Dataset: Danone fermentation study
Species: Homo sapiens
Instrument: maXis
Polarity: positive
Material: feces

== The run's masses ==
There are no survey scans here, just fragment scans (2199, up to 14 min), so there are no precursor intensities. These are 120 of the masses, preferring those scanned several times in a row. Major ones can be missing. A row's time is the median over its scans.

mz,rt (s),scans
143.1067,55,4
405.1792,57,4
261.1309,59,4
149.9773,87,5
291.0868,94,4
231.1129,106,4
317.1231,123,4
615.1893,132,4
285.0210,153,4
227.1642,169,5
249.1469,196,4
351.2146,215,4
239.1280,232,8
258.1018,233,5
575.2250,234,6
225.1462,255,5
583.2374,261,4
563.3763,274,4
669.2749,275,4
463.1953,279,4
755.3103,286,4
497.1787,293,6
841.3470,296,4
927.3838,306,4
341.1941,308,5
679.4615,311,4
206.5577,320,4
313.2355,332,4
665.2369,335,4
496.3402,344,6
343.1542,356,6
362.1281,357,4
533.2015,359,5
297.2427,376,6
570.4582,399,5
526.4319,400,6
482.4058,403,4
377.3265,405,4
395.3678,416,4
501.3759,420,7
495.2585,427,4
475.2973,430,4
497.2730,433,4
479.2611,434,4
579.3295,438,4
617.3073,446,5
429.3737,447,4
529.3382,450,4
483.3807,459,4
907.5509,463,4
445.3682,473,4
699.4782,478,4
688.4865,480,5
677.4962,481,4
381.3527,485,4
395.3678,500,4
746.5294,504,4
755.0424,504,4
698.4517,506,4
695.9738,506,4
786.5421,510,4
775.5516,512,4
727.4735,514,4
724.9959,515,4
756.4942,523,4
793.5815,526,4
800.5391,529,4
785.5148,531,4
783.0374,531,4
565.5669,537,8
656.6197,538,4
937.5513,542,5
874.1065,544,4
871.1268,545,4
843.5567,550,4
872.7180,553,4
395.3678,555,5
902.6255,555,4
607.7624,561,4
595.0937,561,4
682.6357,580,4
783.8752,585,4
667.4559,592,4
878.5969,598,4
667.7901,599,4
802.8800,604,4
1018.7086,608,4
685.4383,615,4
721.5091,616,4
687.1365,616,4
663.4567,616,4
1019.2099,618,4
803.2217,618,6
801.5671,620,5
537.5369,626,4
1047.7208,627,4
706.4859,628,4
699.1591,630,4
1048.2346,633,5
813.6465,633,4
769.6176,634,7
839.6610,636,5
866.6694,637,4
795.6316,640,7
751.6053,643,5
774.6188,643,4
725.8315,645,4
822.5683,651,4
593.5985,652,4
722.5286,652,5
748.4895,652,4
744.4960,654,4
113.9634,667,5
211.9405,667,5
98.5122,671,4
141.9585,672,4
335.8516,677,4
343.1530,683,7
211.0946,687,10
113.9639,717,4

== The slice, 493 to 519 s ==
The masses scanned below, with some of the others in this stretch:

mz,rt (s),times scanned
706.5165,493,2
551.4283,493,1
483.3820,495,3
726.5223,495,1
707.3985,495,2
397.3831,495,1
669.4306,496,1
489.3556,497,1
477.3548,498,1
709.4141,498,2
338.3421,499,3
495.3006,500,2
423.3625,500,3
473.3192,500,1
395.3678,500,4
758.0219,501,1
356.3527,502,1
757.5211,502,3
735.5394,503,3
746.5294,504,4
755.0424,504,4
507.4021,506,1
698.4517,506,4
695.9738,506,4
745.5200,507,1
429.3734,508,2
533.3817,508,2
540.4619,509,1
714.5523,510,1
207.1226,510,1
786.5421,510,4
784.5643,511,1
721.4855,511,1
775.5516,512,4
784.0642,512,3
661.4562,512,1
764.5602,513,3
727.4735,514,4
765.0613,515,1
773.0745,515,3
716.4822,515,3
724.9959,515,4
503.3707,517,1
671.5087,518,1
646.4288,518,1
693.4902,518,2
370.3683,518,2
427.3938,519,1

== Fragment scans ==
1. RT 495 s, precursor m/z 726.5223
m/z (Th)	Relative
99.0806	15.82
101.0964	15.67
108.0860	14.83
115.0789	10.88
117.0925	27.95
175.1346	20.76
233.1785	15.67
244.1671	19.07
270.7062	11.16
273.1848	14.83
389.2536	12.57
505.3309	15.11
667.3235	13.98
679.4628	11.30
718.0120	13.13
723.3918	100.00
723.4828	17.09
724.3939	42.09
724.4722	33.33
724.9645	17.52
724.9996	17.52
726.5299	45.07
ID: Fragments with one fitting formula: 101.0964 C6H13O+, 99.0806 C6H11O+.

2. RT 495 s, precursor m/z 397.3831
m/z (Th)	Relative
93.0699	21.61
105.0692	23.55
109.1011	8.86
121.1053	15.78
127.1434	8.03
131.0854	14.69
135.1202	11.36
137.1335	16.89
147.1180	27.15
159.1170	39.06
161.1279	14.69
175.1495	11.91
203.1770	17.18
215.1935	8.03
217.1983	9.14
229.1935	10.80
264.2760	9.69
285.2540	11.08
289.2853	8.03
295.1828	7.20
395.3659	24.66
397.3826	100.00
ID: Composition C29H49+; not identified further.

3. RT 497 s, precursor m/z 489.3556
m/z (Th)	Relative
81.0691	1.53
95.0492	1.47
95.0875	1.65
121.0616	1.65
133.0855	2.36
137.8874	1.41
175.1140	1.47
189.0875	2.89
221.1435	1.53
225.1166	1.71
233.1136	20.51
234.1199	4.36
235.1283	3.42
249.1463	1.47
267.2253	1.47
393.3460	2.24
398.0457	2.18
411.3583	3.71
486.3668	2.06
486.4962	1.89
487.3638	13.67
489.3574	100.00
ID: Ion formula probably C30H49O5+. A better scan would help confirm this.

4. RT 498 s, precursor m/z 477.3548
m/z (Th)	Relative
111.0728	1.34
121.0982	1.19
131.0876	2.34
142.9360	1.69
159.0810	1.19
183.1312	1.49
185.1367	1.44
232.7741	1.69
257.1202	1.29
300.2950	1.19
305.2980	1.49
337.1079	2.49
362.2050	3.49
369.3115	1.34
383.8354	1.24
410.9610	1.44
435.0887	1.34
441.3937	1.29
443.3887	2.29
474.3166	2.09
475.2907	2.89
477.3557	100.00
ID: Not annotated.

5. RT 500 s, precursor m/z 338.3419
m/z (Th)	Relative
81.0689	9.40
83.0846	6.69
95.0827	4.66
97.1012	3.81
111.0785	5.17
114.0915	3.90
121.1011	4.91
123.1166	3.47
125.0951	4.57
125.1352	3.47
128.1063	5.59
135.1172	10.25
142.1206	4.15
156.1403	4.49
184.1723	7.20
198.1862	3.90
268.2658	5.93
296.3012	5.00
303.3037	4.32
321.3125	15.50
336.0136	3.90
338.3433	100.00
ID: Composition C22H44NO+; not identified further.

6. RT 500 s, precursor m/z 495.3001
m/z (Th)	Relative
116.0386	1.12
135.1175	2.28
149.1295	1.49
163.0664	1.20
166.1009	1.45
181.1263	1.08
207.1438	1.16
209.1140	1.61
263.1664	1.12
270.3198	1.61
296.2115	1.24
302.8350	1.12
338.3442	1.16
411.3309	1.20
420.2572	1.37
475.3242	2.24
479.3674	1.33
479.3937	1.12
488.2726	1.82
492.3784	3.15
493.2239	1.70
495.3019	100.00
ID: Composition C29H45NaO3P+; not identified further. This ion alone may not settle the call.

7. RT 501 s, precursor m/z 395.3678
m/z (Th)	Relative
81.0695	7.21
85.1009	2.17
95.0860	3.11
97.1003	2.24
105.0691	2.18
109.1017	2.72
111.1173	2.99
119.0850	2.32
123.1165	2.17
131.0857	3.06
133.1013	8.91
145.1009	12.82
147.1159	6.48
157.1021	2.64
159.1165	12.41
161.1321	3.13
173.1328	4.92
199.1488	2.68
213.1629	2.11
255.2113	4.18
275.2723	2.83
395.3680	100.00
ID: Ion formula probably C29H47+. Estimated probability 0.88. Likely class: Steroids and steroid derivatives.
Peak formulas, by exact mass:
- 81.0695 C6H9+
- 85.1009 C6H13+
- 95.0860 C7H11+
- 97.1003 C7H13+
- 105.0691 C8H9+
- 109.1017 C8H13+
- 111.1173 C8H15+
- 119.0850 C9H11+
- 123.1165 C9H15+
- 131.0857 C10H11+
- 133.1013 C10H13+
- 145.1009 C11H13+
- 147.1159 C11H15+
- 159.1165 C12H15+
- 161.1321 C12H17+
- 173.1328 C13H17+
- 199.1488 C15H19+
- 213.1629 C16H21+
- 255.2113 C19H27+
- 275.2723 C20H35+
- 395.3680 precursor
Candidates, with the chance of each:
- Ikshusterol, CCC(CCC(C)C1CCC2C3C(O)C=C4CC(O)CCC4(C)C3CCC12C)C(C)C as [M+H-2H2O]+, p=19%
- Stigmast-4-ene-3,6-diol, CCC(CCC(C)C1CCC2C3CC(O)C4=CC(O)CCC4(C)C3CCC12C)C(C)C as [M+H-2H2O]+, p=4%
- CCC(CCC(C)C1CCC2C3C=CC4=CC=CCC4(C)C3CCC12C)C(C)C as [M+H]+, p=4%
- other, p=73%

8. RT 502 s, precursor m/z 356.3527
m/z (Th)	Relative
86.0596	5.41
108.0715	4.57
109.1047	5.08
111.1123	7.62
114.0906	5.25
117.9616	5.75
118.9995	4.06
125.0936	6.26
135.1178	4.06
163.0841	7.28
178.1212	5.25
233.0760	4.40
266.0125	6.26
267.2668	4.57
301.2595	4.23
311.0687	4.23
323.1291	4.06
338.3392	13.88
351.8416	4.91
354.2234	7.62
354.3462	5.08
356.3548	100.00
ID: Fragments with one fitting formula: 86.0596 C4H8NO+.

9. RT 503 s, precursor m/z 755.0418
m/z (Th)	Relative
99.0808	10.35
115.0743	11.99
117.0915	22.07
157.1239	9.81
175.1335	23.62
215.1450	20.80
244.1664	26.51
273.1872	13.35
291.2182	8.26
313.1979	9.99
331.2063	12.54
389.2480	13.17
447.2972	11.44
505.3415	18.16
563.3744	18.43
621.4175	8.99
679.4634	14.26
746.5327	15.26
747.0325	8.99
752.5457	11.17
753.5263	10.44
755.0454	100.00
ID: Fragments with one fitting formula: 117.0915 C6H13O2+, 99.0808 C6H11O+.

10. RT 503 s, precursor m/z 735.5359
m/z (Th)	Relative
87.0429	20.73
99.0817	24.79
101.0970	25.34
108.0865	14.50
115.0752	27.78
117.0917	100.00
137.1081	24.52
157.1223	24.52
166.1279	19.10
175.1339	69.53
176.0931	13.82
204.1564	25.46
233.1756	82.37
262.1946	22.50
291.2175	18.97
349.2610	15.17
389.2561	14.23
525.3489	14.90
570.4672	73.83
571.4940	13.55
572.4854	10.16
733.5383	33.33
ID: Fragments with one fitting formula: 157.1223 C9H17O2+, 117.0917 C6H13O2+.

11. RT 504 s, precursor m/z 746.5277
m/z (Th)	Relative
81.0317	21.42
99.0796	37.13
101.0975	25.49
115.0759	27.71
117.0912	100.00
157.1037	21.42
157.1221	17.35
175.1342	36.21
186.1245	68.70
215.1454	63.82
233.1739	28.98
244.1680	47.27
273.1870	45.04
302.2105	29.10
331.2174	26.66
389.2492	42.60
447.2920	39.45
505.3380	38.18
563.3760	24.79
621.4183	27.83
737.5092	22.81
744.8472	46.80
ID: Fragments with one fitting formula: 117.0912 C6H13O2+, 115.0759 C6H11O2+.

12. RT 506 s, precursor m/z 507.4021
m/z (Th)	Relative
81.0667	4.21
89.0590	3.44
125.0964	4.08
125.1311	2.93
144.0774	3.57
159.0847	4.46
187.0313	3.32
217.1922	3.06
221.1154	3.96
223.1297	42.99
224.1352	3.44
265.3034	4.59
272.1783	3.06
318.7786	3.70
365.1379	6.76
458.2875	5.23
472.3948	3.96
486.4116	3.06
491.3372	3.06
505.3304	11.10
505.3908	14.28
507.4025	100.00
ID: Ion formula probably C29H56NaO5+. A better scan would help confirm this.

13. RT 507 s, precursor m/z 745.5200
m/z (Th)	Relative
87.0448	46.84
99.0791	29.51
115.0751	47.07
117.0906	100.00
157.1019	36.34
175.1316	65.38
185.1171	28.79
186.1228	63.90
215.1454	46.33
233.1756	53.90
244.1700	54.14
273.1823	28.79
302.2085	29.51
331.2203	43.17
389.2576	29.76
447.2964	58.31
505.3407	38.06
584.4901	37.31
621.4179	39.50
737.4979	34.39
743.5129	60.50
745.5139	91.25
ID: Fragments with one fitting formula: 157.1019 C12H13+, 87.0448 C4H7O2+.

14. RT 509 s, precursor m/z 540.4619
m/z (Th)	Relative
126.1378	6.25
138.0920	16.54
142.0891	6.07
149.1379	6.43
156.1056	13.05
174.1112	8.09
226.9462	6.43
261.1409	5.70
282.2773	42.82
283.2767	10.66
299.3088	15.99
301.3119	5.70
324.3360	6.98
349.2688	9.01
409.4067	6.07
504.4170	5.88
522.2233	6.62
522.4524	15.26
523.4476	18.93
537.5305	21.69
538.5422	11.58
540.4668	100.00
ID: Precursor loses H2O to 522.4524. Fragments with one fitting formula: 138.0920 C8H12NO+.

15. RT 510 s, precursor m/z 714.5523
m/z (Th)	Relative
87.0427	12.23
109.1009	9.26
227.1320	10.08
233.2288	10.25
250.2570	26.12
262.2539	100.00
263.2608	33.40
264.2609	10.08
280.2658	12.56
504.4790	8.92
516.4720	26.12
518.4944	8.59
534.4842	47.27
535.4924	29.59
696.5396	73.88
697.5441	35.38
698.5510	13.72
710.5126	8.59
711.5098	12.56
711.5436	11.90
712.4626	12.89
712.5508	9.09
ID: A weak lead: HexCer 34:2;O3, C40H75NO9, [M+H]+. Estimated probability 0.58.
Peak formulas, by exact mass:
- 109.1009 C8H13+
- 262.2539 C18H32N+
- 504.4790 C33H62NO2+
- 518.4944 C34H64NO2+
- 534.4842 C34H64NO3+
- 696.5396 C40H74NO8+ loss of H2O

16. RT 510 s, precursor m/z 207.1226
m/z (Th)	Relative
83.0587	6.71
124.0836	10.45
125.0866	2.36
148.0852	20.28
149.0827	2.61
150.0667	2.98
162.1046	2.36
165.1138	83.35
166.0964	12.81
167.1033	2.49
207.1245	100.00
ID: Ion C10H15N4O+, likely [M+H]+ of C10H14N4O; structure open. Estimated probability 0.81.
Peak formulas, by exact mass:
- 165.1138 C8H13N4+ loss of C2H2O
- 166.0964 C8H12N3O+ loss of C2H3N
- 207.1245 precursor

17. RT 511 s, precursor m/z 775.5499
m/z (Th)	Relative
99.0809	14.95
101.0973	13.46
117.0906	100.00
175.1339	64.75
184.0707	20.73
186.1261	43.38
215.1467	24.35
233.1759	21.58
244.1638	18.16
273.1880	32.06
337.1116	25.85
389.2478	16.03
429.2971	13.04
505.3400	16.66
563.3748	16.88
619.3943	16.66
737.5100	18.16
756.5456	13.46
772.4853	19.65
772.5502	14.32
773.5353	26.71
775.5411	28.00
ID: Fragments with one fitting formula: 99.0809 C6H11O+.

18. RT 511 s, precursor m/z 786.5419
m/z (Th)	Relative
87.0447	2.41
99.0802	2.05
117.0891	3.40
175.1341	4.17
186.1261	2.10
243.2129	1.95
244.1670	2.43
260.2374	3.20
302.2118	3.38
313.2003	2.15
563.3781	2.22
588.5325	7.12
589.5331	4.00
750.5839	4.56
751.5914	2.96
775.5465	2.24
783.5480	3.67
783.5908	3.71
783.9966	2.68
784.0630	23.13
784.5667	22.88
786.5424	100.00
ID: Ion formula probably C46H77NO7P+. A better scan would help confirm this.

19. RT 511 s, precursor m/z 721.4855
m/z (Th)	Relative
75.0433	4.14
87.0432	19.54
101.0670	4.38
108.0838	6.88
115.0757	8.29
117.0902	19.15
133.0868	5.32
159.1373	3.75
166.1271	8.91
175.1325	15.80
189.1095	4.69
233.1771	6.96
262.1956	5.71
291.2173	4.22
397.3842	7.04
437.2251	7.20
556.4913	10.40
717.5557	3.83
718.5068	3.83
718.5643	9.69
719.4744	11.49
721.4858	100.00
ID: Ion formula probably C39H70NaO10+. A better scan would help confirm this.

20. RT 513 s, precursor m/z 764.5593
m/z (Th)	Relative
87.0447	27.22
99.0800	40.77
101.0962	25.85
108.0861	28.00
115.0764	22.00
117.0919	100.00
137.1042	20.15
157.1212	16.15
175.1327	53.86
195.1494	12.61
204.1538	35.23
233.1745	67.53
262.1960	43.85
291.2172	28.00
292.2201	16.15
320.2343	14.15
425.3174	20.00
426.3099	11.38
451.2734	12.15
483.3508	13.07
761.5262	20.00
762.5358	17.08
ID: Ion formula probably C44H79NO7P+. A better scan would help confirm this.

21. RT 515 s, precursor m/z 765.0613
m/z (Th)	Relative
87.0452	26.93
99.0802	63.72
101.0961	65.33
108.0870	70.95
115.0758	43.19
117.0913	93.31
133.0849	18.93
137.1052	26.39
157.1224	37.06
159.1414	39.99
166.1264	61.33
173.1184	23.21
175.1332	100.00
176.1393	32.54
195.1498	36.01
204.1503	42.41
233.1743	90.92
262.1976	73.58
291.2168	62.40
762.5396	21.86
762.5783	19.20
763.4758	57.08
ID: Fragments with one fitting formula: 157.1224 C9H17O2+, 117.0913 C6H13O2+, 115.0758 C6H11O2+, 101.0961 C6H13O+.

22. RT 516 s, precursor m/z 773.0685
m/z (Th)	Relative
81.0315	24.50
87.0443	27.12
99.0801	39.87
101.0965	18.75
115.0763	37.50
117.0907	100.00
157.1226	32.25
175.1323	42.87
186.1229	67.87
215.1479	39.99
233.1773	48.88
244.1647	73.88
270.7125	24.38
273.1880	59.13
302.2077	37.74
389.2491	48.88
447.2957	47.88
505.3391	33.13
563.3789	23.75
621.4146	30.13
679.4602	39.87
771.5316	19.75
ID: Fragments with one fitting formula: 157.1226 C9H17O2+, 101.0965 C6H13O+, 87.0443 C4H7O2+.

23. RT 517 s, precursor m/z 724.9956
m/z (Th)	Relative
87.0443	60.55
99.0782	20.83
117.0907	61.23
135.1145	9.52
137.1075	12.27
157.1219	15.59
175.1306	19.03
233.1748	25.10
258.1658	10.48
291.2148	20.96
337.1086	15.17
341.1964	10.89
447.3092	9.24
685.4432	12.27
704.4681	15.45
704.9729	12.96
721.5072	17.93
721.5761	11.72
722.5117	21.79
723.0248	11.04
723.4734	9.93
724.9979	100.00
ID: Fragments with one fitting formula: 137.1075 C8H13N2+, 87.0443 C4H7O2+.

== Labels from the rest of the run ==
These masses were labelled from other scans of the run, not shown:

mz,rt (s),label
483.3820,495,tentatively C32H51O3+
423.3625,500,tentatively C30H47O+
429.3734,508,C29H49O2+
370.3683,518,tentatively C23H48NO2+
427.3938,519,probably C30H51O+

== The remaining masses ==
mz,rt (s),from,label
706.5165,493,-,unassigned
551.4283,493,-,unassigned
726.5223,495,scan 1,unassigned
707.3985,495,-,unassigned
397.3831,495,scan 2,probably C29H49+
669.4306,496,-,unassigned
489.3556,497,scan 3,tentatively C30H49O5+
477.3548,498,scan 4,unassigned
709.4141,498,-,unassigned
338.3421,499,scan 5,probably C22H44NO+
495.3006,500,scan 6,probably C29H45NaO3P+
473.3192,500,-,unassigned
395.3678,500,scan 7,tentatively C29H47+
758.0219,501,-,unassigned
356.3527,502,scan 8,unassigned
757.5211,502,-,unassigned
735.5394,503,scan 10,unassigned
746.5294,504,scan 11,unassigned
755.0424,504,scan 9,unassigned
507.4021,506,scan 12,tentatively C29H56NaO5+
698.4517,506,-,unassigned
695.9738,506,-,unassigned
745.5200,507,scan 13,unassigned
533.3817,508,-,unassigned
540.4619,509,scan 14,unassigned
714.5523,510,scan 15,"tentatively HexCer 34:2;O3, C40H75NO9 [M+H]+"
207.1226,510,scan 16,probably C10H14N4O [M+H]+
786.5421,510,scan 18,tentatively C46H77NO7P+
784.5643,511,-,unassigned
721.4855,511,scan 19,tentatively C39H70NaO10+
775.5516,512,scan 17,unassigned
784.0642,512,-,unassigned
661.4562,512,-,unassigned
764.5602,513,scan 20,tentatively C44H79NO7P+
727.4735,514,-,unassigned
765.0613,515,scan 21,unassigned
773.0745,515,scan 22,unassigned
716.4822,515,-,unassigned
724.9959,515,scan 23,unassigned
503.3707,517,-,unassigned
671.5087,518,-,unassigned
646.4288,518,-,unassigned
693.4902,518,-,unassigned